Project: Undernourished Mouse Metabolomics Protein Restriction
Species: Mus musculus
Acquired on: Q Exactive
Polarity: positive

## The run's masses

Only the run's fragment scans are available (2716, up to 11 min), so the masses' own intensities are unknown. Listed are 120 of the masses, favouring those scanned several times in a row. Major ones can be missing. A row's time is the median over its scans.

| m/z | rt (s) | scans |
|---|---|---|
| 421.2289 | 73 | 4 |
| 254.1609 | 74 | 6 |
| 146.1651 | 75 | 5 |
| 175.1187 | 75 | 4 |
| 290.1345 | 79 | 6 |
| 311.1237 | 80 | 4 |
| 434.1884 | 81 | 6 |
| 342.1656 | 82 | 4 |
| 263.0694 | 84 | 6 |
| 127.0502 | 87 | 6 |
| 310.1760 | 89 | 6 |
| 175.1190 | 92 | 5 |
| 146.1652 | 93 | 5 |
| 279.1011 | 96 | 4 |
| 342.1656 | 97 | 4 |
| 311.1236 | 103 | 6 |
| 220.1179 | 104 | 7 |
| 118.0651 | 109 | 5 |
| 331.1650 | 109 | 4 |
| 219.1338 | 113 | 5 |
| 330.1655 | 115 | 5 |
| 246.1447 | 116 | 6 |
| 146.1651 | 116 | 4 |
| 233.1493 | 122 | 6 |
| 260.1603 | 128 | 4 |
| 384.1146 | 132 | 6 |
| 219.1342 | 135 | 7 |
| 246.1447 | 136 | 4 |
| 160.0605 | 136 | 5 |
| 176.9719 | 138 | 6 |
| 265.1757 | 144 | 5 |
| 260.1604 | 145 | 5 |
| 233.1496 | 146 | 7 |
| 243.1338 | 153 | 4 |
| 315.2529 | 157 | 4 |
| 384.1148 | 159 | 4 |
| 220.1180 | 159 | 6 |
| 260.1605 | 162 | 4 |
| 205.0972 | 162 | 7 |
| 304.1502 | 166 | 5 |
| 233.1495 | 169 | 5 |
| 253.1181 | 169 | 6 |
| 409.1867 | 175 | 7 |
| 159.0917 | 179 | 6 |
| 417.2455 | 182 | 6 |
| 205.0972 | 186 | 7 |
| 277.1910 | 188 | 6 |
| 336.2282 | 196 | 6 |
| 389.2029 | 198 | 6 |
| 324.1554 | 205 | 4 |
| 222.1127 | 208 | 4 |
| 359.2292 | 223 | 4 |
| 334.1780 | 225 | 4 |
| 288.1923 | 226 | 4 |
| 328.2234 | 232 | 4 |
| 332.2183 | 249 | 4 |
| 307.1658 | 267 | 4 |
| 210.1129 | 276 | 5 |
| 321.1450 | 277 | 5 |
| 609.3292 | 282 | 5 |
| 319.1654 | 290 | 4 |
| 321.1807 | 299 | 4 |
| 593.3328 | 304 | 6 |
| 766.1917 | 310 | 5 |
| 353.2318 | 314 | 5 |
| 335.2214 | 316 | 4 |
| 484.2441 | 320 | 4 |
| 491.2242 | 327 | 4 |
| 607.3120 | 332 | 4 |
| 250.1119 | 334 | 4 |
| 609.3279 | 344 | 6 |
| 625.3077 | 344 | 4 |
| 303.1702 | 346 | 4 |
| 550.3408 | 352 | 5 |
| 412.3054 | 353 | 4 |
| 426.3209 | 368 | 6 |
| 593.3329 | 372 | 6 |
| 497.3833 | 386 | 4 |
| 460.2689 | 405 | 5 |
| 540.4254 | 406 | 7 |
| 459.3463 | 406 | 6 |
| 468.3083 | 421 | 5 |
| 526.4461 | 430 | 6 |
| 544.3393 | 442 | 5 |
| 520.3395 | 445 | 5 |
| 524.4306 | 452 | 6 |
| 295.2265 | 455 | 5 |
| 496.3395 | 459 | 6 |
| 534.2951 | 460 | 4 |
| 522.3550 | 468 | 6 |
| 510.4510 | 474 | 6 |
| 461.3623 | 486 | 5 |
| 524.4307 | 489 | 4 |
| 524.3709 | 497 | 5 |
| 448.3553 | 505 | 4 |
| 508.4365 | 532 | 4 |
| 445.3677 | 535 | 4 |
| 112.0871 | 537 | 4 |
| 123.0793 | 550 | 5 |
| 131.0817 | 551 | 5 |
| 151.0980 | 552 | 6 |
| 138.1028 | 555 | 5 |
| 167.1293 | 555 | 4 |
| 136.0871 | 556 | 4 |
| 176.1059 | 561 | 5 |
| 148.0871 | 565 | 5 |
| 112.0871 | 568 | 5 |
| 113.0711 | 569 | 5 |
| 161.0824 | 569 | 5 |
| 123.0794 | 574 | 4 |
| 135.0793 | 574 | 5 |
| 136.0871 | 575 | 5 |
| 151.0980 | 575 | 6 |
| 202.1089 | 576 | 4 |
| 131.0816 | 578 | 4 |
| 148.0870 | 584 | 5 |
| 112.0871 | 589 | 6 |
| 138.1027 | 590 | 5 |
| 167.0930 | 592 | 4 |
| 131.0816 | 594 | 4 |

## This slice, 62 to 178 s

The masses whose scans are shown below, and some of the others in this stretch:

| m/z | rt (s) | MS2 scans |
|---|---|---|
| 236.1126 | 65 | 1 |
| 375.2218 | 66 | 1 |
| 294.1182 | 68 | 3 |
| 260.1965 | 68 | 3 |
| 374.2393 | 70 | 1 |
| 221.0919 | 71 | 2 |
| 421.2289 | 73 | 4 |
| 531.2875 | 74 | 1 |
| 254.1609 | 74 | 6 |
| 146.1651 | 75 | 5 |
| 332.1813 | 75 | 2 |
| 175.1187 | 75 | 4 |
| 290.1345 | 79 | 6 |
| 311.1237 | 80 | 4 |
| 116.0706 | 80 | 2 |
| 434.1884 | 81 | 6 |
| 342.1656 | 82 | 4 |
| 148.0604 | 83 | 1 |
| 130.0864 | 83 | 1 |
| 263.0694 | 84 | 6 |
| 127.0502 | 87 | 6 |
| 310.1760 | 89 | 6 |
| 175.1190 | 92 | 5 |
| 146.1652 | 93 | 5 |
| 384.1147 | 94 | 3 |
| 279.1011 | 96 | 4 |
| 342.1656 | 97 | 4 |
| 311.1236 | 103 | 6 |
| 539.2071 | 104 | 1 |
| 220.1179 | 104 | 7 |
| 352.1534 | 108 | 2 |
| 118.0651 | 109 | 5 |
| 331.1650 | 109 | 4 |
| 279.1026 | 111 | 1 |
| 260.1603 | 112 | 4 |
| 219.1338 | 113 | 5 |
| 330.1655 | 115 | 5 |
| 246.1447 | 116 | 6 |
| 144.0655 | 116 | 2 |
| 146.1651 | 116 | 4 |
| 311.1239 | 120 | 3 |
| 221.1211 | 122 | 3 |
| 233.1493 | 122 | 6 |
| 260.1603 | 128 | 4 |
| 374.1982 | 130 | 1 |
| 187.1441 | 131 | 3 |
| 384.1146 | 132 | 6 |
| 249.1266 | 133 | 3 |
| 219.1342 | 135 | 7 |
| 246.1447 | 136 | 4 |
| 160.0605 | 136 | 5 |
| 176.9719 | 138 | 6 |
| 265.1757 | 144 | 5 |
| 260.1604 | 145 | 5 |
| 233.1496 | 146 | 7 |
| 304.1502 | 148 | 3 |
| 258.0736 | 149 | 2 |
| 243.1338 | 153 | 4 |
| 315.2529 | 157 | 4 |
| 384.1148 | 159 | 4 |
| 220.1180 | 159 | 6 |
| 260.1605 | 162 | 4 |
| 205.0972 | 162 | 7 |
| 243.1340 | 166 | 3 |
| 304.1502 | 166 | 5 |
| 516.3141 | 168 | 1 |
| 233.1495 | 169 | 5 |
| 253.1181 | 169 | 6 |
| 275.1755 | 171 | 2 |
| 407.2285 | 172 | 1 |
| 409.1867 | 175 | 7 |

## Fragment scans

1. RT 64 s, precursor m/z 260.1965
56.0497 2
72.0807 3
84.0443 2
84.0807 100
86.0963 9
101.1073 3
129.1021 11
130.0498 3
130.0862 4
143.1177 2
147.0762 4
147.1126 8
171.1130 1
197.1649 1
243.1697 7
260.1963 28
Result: Composition C12H26N3O3+; not identified further. Likely class: Carboxylic acids and derivatives.
Peak formulas, by exact mass:
84.0807 C5H10N+
86.0963 C5H12N+
129.1021 C6H13N2O+
147.1126 C6H15N2O2+
243.1697 C12H23N2O3+ (loss of NH3)
260.1963 C12H26N3O3+ precursor

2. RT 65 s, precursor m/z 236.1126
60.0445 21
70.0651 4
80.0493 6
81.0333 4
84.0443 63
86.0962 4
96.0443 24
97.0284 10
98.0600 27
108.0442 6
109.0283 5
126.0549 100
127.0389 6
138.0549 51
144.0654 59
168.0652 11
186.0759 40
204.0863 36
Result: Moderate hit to Methyl 2-acetamido-2-deoxy-beta-D-glucopyranoside, COC1OC(CO)C(O)C(O)C1NC(C)=O; C9H17NO6 as [M+H]+. The formula is firmer than the structure.
Peak formulas, by exact mass:
84.0443 C4H6NO+
96.0443 C5H6NO+
126.0549 C6H8NO2+
138.0549 C7H8NO2+
144.0654 C6H10NO3+ (loss of C3H8O3)
168.0652 C8H10NO3+
186.0759 C8H12NO4+
204.0863 C8H14NO5+ (loss of CH4O)

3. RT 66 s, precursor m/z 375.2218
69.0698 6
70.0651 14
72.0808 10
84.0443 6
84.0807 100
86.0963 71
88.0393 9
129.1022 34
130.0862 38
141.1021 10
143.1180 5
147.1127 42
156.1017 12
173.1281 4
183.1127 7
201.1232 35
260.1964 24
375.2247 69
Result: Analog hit: Lysylvaline | CC(C)C(NC(=O)C(N)CCCCN)C(=O)O | [M+H]+ | delta +129.0426 | +C5H7NO3. 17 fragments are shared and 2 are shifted. Ion C16H31N4O6+, neutral C16H30N4O6. The link is tentative.
Peak formulas, by exact mass:
69.0698 C5H9+
70.0651 C4H8N+
72.0808 C4H10N+
84.0443 C4H6NO+
84.0807 C5H10N+
86.0963 C5H12N+
88.0393 C3H6NO2+
129.1022 C6H13N2O+
130.0862 C6H12NO2+
143.1180 C7H15N2O+
147.1127 C6H15N2O2+
201.1232 C9H17N2O3+
375.2247 C16H31N4O6+ precursor

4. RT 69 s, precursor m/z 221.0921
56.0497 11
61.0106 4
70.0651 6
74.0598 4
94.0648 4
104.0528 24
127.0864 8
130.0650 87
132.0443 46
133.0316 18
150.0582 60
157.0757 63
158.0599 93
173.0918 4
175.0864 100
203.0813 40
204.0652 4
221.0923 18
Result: Likely formula C11H12N2O3 ([M+H]+, ion C11H13N2O3+).
Candidates for C11H12N2O3 [M+H]+, with the chance of each:
Oxindolylalanine, NC(CC1C(=O)Nc2ccccc21)C(=O)O: 38%
2-amino-3-(3-hydroxyindol-3-yl)propanoic acid, NC(CC1(O)C=Nc2ccccc21)C(=O)O: 6%
O=CC1CC2(O)c3ccccc3NC2(O)N1: 4%
other: 52%
Peak formulas, by exact mass:
56.0497 C3H6N+
70.0651 C4H8N+
74.0598 C3H8NO+
130.0650 C9H8N+ (loss of C2H5NO3)
132.0443 C8H6NO+ (loss of C3H7NO2)
157.0757 C10H9N2+ (loss of CH2O2 + H2O)
158.0599 C10H8NO+ (loss of CH5NO2)
175.0864 C10H11N2O+ (loss of CH2O2)
203.0813 C11H11N2O2+ (loss of H2O)
221.0923 C11H13N2O3+ precursor

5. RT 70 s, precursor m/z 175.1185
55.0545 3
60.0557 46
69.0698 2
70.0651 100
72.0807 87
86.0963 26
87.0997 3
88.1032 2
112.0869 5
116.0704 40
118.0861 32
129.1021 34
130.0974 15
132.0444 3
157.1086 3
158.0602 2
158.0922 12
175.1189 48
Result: Formula C6H14N4O2, ion [M+H]+. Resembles Arginine (N=C(N)NCCCC(N)C(=O)O) but not peak for peak; possibly an isomer.
Peak formulas, by exact mass:
70.0651 C4H8N+
72.0807 C4H10N+
112.0869 C5H10N3+ (loss of CH5NO2)
116.0704 C5H10NO2+ (loss of CH5N3)
130.0974 C5H12N3O+ (loss of CH3NO)
158.0922 C6H12N3O2+ (loss of NH3)
175.1189 C6H15N4O2+ precursor

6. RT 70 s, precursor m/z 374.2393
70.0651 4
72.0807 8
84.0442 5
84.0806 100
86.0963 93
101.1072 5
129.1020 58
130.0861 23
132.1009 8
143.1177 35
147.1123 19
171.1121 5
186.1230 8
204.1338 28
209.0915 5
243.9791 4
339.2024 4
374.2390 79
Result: Likely formula C16H31N5O5 ([M+H]+, ion C16H32N5O5+).
Candidates for C16H31N5O5 [M+H]+, with the chance of each:
CC(C)CC(NC(=O)CN)C(=O)NCC(=O)NC(CCCCN)C(=O)O (in silico): 19%
other: 81%
Peak formulas, by exact mass:
70.0651 C4H8N+
72.0807 C4H10N+
84.0442 C4H6NO+
84.0806 C5H10N+
86.0963 C5H12N+
101.1072 C5H13N2+
129.1020 C6H13N2O+
130.0861 C6H12NO2+
132.1009 C6H14NO2+
143.1177 C7H15N2O+
147.1123 C6H15N2O2+
171.1121 C8H15N2O2+
186.1230 C8H16N3O2+
204.1338 C8H18N3O3+
339.2024 C16H27N4O4+ (loss of H2O + NH3)
374.2390 C16H32N5O5+ precursor

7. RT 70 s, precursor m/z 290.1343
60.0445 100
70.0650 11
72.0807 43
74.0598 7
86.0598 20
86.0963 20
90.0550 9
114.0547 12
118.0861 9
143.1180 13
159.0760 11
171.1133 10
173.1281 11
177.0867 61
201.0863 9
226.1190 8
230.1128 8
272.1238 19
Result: Likely formula C11H19N3O6 ([M+H]+, ion C11H20N3O6+).
Candidates for C11H19N3O6 [M+H]+, with the chance of each:
CC(=O)NC(C)C(=O)NC(CO)C(=O)NC(C)C(=O)O (in silico): 22%
other: 78%
Peak formulas, by exact mass:
60.0445 C2H6NO+
70.0650 C4H8N+
72.0807 C4H10N+
74.0598 C3H8NO+
86.0598 C4H8NO+
86.0963 C5H12N+
90.0550 C3H8NO2+
114.0547 C5H8NO2+
118.0861 C5H12NO2+
143.1180 C7H15N2O+
159.0760 C6H11N2O3+
171.1133 C8H15N2O2+
173.1281 C8H17N2O2+
177.0867 C6H13N2O4+
201.0863 C8H13N2O4+ (loss of C3H7NO2)
226.1190 C10H16N3O3+ (loss of CH2O2 + H2O)
230.1128 C9H16N3O4+ (loss of C2H4O2)
272.1238 C11H18N3O5+ (loss of H2O)

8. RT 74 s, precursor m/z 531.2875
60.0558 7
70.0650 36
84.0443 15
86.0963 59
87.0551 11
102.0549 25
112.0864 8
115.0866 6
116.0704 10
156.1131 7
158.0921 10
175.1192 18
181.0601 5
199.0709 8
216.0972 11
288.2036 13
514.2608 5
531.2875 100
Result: Likely formula C21H38N8O8 ([M+H]+, ion C21H39N8O8+). Likely class: Polypeptides.
Candidates for C21H38N8O8 [M+H]+, with the chance of each:
CC(C)CC(NC(=O)C(CCC(=O)O)NC(=O)C(N)CC(N)=O)C(=O)NC(CCCNC(=N)N)C(=O)O (in silico): 15%
CCC(C)C(NC(=O)C(CCC(=O)O)NC(=O)C(N)CC(N)=O)C(=O)NC(CCCNC(=N)N)C(=O)O (in silico): 5%
other: 80%
Peak formulas, by exact mass:
70.0650 C4H8N+
84.0443 C4H6NO+
86.0963 C5H12N+
87.0551 C3H7N2O+
102.0549 C4H8NO2+
112.0864 C5H10N3+
115.0866 C5H11N2O+
116.0704 C5H10NO2+
156.1131 C7H14N3O+
158.0921 C6H12N3O2+
175.1192 C6H15N4O2+
181.0601 C8H9N2O3+
199.0709 C8H11N2O4+
216.0972 C8H14N3O4+
288.2036 C12H26N5O3+
514.2608 C21H36N7O8+ (loss of NH3)
531.2875 C21H39N8O8+ precursor

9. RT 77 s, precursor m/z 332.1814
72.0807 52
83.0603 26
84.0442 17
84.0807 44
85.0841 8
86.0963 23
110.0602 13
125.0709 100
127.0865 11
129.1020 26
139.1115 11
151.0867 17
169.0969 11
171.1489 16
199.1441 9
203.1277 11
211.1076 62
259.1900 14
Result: Best ion formula, uncertain: C14H26N3O6+.
Peak formulas, by exact mass:
72.0807 C4H10N+
83.0603 C4H7N2+
84.0442 C4H6NO+
84.0807 C5H10N+
86.0963 C5H12N+
110.0602 C6H8NO+
125.0709 C6H9N2O+
127.0865 C6H11N2O+
129.1020 C6H13N2O+
139.1115 C9H15O+
151.0867 C8H11N2O+
169.0969 C8H13N2O2+
171.1489 C9H19N2O+
199.1441 C10H19N2O2+
203.1277 C10H19O4+
211.1076 C10H15N2O3+

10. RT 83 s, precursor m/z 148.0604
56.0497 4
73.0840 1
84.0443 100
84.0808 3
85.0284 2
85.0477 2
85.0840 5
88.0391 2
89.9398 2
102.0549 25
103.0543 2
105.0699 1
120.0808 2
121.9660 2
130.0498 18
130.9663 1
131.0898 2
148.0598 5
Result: Level 2: glutamic acid | C5H9NO4 | [M+H]+ | NC(CCC(=O)O)C(=O)O.
Peak formulas, by exact mass:
56.0497 C3H6N+ (loss of C2H4O4)
84.0443 C4H6NO+ (loss of CH2O2 + H2O)
85.0284 C4H5O2+ (loss of CH5NO2)
102.0549 C4H8NO2+ (loss of CH2O2)
130.0498 C5H8NO3+ (loss of H2O)
148.0598 C5H10NO4+ precursor

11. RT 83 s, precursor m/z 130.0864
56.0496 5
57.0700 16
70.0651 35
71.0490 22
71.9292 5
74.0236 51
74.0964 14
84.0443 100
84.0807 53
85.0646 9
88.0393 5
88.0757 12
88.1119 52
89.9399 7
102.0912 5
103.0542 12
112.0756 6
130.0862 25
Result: Composition C6H12NO2+; not identified further. Possibly formed in the source.
Peak formulas, by exact mass:
56.0496 C3H6N+ (loss of C3H6O2)
57.0700 C4H9+ (loss of C2H3NO2)
70.0651 C4H8N+ (loss of C2H4O2)
71.0490 C4H7O+ (loss of C2H5NO)
74.0236 C2H4NO2+ (loss of C4H8)
74.0964 C4H12N+ (loss of C2O2)
84.0443 C4H6NO+ (loss of C2H6O)
84.0807 C5H10N+ (loss of CH2O2)
85.0646 C5H9O+ (loss of CH3NO)
88.0393 C3H6NO2+ (loss of C3H6)
88.0757 C4H10NO+ (loss of C2H2O)
102.0912 C5H12NO+ (loss of CO)
112.0756 C6H10NO+ (loss of H2O)
130.0862 C6H12NO2+ precursor

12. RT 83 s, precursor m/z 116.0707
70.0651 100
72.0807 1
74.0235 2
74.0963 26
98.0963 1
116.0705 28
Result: Composition C5H10NO2+; not identified further. Likely class: Carboxylic acids and derivatives. Possibly formed in the source.
Peak formulas, by exact mass:
70.0651 C4H8N+ (loss of CH2O2)
116.0705 C5H10NO2+ precursor

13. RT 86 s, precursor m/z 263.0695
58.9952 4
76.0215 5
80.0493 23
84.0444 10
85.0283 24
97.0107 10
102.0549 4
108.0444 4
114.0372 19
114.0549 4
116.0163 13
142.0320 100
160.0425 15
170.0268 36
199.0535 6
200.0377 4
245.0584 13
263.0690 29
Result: Composition C9H15N2O5S+; not identified further.
Candidates for C9H16N2O6S [M+H-H2O]+, with the chance of each:
O=C(O)CCC(O)NC(CS)C(=O)NCC(=O)O (in silico): 16%
other: 84%
Peak formulas, by exact mass:
76.0215 C2H6NS+
80.0493 C5H6N+
84.0444 C4H6NO+
85.0283 C4H5O2+
97.0107 C5H5S+
114.0372 C5H8NS+
116.0163 C4H6NOS+
142.0320 C6H8NOS+
160.0425 C6H10NO2S+
170.0268 C7H8NO2S+ (loss of C2H7NO3)
199.0535 C8H11N2O2S+ (loss of CH2O2 + H2O)
245.0584 C9H13N2O4S+ (loss of H2O)
263.0690 C9H15N2O5S+ precursor

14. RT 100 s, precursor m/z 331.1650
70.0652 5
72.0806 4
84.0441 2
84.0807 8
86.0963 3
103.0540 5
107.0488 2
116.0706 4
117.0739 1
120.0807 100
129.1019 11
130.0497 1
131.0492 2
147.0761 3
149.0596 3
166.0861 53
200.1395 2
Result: Composition C18H23N2O4+; not identified further.
Peak formulas, by exact mass:
70.0652 C4H8N+
84.0807 C5H10N+
103.0540 C8H7+
120.0807 C8H10N+
129.1019 C6H13N2O+
166.0861 C9H12NO2+

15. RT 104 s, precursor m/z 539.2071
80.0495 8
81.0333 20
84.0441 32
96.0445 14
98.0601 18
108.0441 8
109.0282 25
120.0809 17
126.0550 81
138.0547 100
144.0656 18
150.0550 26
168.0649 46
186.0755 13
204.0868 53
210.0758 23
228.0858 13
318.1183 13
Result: Formula C21H34N2O14, ion [M+H]+. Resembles (NAG)(DAM)-None (CC(=O)NC1C(OC2C(COC(C)=O)OC(O)C(NC(C)=O)C2OC(C)C(=O)O)OC(CO)C(O)C1O) but not peak for peak; possibly an isomer.
Peak formulas, by exact mass:
84.0441 C4H6NO+
108.0441 C6H6NO+
109.0282 C6H5O2+
126.0550 C6H8NO2+
138.0547 C7H8NO2+
144.0656 C6H10NO3+
150.0550 C8H8NO2+
168.0649 C8H10NO3+
186.0755 C8H12NO4+
204.0868 C8H14NO5+
210.0758 C10H12NO4+

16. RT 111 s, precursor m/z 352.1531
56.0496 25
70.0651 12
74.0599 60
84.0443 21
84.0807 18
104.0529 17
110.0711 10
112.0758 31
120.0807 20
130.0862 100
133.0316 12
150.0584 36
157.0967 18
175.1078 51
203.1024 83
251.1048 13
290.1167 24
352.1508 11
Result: [M+H]+ of C13H25N3O6S; probably Thr-Thr-Met, CSCCC(NC(=O)C(NC(=O)C(N)C(C)O)C(C)O)C(=O)O or a near isomer.
Peak formulas, by exact mass:
56.0496 C3H6N+
70.0651 C4H8N+
74.0599 C3H8NO+
84.0443 C4H6NO+
84.0807 C5H10N+
104.0529 C4H10NS+
110.0711 C5H8N3+
112.0758 C6H10NO+
120.0807 C8H10N+
130.0862 C6H12NO2+
133.0316 C5H9O2S+
150.0584 C5H12NO2S+
157.0967 C7H13N2O2+
175.1078 C7H15N2O3+
203.1024 C8H15N2O4+
251.1048 C9H19N2O4S+
290.1167 C11H20N3O4S+ (loss of C2H6O2)
352.1508 C13H26N3O6S+ precursor

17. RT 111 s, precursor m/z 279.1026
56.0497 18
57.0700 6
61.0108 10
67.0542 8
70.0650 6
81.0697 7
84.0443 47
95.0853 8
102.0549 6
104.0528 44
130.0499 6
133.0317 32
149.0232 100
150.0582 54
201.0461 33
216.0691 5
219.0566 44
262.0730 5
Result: Small ions: 130.0499 C5H8NO3+, 102.0549 C4H8NO2+, 95.0853 C7H11+, 84.0443 C4H6NO+, 81.0697 C6H9+, 70.0650 C4H8N+, 67.0542 C5H7+, 57.0700 C4H9+, 56.0497 C3H6N+. Often a marker: 84.0443 (glutamate or glutamine fragment); isomers are possible.

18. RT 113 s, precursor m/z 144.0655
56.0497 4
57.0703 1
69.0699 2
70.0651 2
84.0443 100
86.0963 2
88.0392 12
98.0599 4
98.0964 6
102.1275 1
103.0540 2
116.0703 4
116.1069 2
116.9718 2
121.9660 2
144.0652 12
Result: Composition C6H10NO3+; not identified further. Likely class: Carboxylic acids and derivatives.
Peak formulas, by exact mass:
56.0497 C3H6N+ (loss of C3H4O3)
84.0443 C4H6NO+ (loss of C2H4O2)
88.0392 C3H6NO2+ (loss of C3H4O)
98.0599 C5H8NO+ (loss of CH2O2)
144.0652 C6H10NO3+ precursor

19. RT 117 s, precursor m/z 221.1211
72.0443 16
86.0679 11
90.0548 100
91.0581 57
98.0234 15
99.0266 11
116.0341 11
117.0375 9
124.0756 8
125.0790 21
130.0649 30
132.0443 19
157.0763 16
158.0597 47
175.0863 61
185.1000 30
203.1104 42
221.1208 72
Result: Composition C9H18NO5+; not identified further. What was isolated is the M+1 isotope of that ion.

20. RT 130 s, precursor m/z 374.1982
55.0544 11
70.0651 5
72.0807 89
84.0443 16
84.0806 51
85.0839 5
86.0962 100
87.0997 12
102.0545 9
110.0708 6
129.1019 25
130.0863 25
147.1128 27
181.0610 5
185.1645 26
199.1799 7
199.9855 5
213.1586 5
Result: Small ions: 147.1128 C6H15N2O2+, 130.0863 C6H12NO2+, 129.1019 C6H13N2O+, 110.0708 C5H8N3+, 102.0545 C4H8NO2+, 86.0962 C5H12N+, 84.0806 C5H10N+, 84.0443 C4H6NO+, 72.0807 C4H10N+, 70.0651 C4H8N+, 55.0544 C4H7+. Often a marker: 86.0962 (leucine or isoleucine immonium), 84.0806 (lysine or pipecolate immonium), 84.0443 (glutamate or glutamine fragment); isomers are possible.

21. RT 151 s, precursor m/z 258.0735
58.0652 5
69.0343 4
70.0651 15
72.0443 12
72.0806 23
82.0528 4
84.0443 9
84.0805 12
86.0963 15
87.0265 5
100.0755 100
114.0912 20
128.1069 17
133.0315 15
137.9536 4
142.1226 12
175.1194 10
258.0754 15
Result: Composition C12H13NNaO4+; not identified further. Another ion of the same compound would help confirm this.
Peak formulas, by exact mass:
58.0652 C3H8N+
69.0343 C4H5O+
70.0651 C4H8N+
72.0443 C3H6NO+
72.0806 C4H10N+
84.0443 C4H6NO+
84.0805 C5H10N+
100.0755 C5H10NO+
258.0754 C12H13NNaO4+ precursor

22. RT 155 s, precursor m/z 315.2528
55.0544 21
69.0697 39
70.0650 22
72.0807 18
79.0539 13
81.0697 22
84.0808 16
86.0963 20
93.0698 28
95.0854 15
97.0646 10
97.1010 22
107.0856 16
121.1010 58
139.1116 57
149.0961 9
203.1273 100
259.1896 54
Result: Mass differences fit C4H8 to 259.1896. Small ions: 139.1116 C9H15O+, 107.0856 C8H11+, 97.1010 C7H13+, 97.0646 C6H9O+, 95.0854 C7H11+, 93.0698 C7H9+, 86.0963 C5H12N+, 84.0808 C5H10N+, 81.0697 C6H9+, 79.0539 C6H7+, 72.0807 C4H10N+, 70.0650 C4H8N+, 69.0697 C5H9+, 55.0544 C4H7+. Often a marker: 86.0963 (leucine or isoleucine immonium), 84.0808 (lysine or pipecolate immonium), 70.0650 (proline immonium); isomers are possible.

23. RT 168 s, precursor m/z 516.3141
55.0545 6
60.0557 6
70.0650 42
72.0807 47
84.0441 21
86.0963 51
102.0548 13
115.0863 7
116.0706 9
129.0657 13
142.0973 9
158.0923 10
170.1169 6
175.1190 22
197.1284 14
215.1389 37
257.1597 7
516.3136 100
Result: Composition C22H42N7O7+; not identified further. Likely class: Polypeptides.
Peak formulas, by exact mass:
55.0545 C4H7+
70.0650 C4H8N+
72.0807 C4H10N+
84.0441 C4H6NO+
86.0963 C5H12N+
102.0548 C4H8NO2+
115.0863 C5H11N2O+
116.0706 C5H10NO2+
129.0657 C5H9N2O2+
142.0973 C6H12N3O+
158.0923 C6H12N3O2+
170.1169 C9H16NO2+
175.1190 C6H15N4O2+
197.1284 C10H17N2O2+
215.1389 C10H19N2O3+
257.1597 C11H21N4O3+
516.3136 C22H42N7O7+ precursor

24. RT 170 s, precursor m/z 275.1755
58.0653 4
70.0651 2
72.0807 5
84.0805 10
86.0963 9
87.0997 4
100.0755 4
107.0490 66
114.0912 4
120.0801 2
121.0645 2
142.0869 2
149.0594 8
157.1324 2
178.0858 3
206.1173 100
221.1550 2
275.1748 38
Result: Best ion formula, uncertain: C16H23N2O2+.
Peak formulas, by exact mass:
58.0653 C3H8N+
72.0807 C4H10N+
84.0805 C5H10N+
86.0963 C5H12N+
107.0490 C7H7O+
114.0912 C6H12NO+
149.0594 C9H9O2+
206.1173 C12H16NO2+ (loss of C4H7N)
275.1748 C16H23N2O2+ precursor

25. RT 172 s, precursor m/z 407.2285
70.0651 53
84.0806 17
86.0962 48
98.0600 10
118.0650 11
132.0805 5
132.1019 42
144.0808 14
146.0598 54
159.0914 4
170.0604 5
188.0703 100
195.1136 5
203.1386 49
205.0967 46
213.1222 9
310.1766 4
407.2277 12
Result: Best ion formula, uncertain: C20H31N4O5+.
Peak formulas, by exact mass:
70.0651 C4H8N+
84.0806 C5H10N+
86.0962 C5H12N+
98.0600 C5H8NO+
118.0650 C8H8N+
132.0805 C9H10N+
132.1019 C6H14NO2+
144.0808 C10H10N+
146.0598 C9H8NO+
159.0914 C10H11N2+
170.0604 C11H8NO+
188.0703 C11H10NO2+
195.1136 C10H15N2O2+
203.1386 C9H19N2O3+
205.0967 C11H13N2O2+
213.1222 C10H17N2O3+
310.1766 C15H24N3O4+ (loss of C5H7NO)
407.2277 C20H31N4O5+ precursor

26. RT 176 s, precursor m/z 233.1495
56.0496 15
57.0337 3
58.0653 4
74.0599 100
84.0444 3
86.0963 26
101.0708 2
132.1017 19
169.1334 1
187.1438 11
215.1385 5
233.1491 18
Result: Composition C10H21N2O4+; not identified further.
Peak formulas, by exact mass:
56.0496 C3H6N+
74.0599 C3H8NO+
86.0963 C5H12N+
132.1017 C6H14NO2+
187.1438 C9H19N2O2+ (loss of CH2O2)
215.1385 C10H19N2O3+ (loss of H2O)
233.1491 C10H21N2O4+ precursor

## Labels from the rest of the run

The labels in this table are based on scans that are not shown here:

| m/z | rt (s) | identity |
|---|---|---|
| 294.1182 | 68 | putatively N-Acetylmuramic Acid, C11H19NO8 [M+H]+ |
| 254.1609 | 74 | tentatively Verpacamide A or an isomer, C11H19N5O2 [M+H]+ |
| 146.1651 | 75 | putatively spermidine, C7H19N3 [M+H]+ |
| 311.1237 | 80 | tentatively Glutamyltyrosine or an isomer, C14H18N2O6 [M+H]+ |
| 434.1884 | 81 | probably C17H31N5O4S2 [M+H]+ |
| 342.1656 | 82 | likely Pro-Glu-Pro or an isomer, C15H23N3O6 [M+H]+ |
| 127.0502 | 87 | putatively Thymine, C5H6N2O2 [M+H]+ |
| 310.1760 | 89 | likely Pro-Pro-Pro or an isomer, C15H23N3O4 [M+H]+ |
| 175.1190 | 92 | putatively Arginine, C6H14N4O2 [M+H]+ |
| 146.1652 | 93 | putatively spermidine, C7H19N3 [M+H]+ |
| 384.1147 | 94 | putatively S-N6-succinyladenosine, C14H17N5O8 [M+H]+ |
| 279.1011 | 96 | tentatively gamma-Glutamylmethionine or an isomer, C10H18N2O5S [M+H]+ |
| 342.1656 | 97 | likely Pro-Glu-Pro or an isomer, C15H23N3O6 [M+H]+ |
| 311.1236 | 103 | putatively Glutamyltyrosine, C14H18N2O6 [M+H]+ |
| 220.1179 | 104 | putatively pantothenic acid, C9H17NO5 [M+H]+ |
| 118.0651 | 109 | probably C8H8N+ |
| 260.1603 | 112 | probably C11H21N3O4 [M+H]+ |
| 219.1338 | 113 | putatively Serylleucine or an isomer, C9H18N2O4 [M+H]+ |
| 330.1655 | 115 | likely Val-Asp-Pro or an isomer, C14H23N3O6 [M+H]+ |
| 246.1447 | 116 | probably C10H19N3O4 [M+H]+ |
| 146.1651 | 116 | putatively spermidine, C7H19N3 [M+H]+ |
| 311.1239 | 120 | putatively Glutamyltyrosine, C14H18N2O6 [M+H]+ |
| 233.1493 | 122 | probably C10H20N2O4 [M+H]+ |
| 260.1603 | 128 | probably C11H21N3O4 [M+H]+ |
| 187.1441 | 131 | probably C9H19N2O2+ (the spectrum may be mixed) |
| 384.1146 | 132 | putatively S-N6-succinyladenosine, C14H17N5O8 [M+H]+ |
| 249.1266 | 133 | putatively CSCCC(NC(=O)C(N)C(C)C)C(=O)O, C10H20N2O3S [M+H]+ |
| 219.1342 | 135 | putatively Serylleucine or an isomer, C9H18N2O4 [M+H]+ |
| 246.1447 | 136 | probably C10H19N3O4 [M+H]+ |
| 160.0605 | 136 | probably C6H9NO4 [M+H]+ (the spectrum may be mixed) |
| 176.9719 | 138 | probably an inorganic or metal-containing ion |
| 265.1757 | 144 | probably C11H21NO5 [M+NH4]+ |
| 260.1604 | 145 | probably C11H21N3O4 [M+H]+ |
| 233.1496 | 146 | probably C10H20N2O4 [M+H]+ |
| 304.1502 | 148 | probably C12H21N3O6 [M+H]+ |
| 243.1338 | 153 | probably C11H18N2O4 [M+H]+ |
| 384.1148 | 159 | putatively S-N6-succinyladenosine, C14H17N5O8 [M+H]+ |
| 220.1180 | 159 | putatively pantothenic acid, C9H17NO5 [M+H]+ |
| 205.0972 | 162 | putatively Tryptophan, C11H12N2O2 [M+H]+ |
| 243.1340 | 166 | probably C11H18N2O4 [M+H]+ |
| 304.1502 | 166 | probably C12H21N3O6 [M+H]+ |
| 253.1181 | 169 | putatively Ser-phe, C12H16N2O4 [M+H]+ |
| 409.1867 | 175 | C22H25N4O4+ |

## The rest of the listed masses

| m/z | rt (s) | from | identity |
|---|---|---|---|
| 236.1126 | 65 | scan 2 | tentatively Methyl 2-acetamido-2-deoxy-beta-D-glucopyranoside or an isomer, C9H17NO6 [M+H]+ |
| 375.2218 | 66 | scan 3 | probably C16H30N4O6 [M+H]+ |
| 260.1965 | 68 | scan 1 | C12H26N3O3+ |
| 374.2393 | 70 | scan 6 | probably C16H31N5O5 [M+H]+ |
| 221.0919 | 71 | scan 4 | probably C11H12N2O3 [M+H]+ |
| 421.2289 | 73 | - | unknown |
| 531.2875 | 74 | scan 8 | probably C21H38N8O8 [M+H]+ |
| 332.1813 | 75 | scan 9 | tentatively C14H26N3O6+ |
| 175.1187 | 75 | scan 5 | tentatively Arginine or an isomer, C6H14N4O2 [M+H]+ |
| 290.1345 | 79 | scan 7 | probably C11H19N3O6 [M+H]+ |
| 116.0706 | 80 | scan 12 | C5H10NO2+ |
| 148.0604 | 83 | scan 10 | putatively glutamic acid, C5H9NO4 [M+H]+ |
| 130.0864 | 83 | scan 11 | C6H12NO2+ |
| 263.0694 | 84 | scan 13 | C9H15N2O5S+ |
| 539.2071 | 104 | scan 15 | tentatively (NAG)(DAM)-None or an isomer, C21H34N2O14 [M+H]+ |
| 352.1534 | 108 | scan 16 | likely Thr-Thr-Met or an isomer, C13H25N3O6S [M+H]+ |
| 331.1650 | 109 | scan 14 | C18H23N2O4+ |
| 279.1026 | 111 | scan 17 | unknown |
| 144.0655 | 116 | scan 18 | C6H10NO3+ |
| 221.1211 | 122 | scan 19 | perhaps an isotope peak of C9H18NO5+ |
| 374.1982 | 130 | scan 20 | unknown |
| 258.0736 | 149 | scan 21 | probably C12H13NNaO4+ |
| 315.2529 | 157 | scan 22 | unknown |
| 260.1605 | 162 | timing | probably [M+NH4]+ of the molecule that gives 243.1340 (C11H18N2O4) |
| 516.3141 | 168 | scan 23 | C22H42N7O7+ |
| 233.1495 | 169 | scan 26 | C10H21N2O4+ |
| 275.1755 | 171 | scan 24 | tentatively C16H23N2O2+ |
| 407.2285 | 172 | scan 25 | tentatively C20H31N4O5+ |

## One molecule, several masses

- At 166 s, 2 masses probably come from one molecule, C11H18N2O4: 243.1340 [M+H]+ and 260.1605 [M+NH4]+.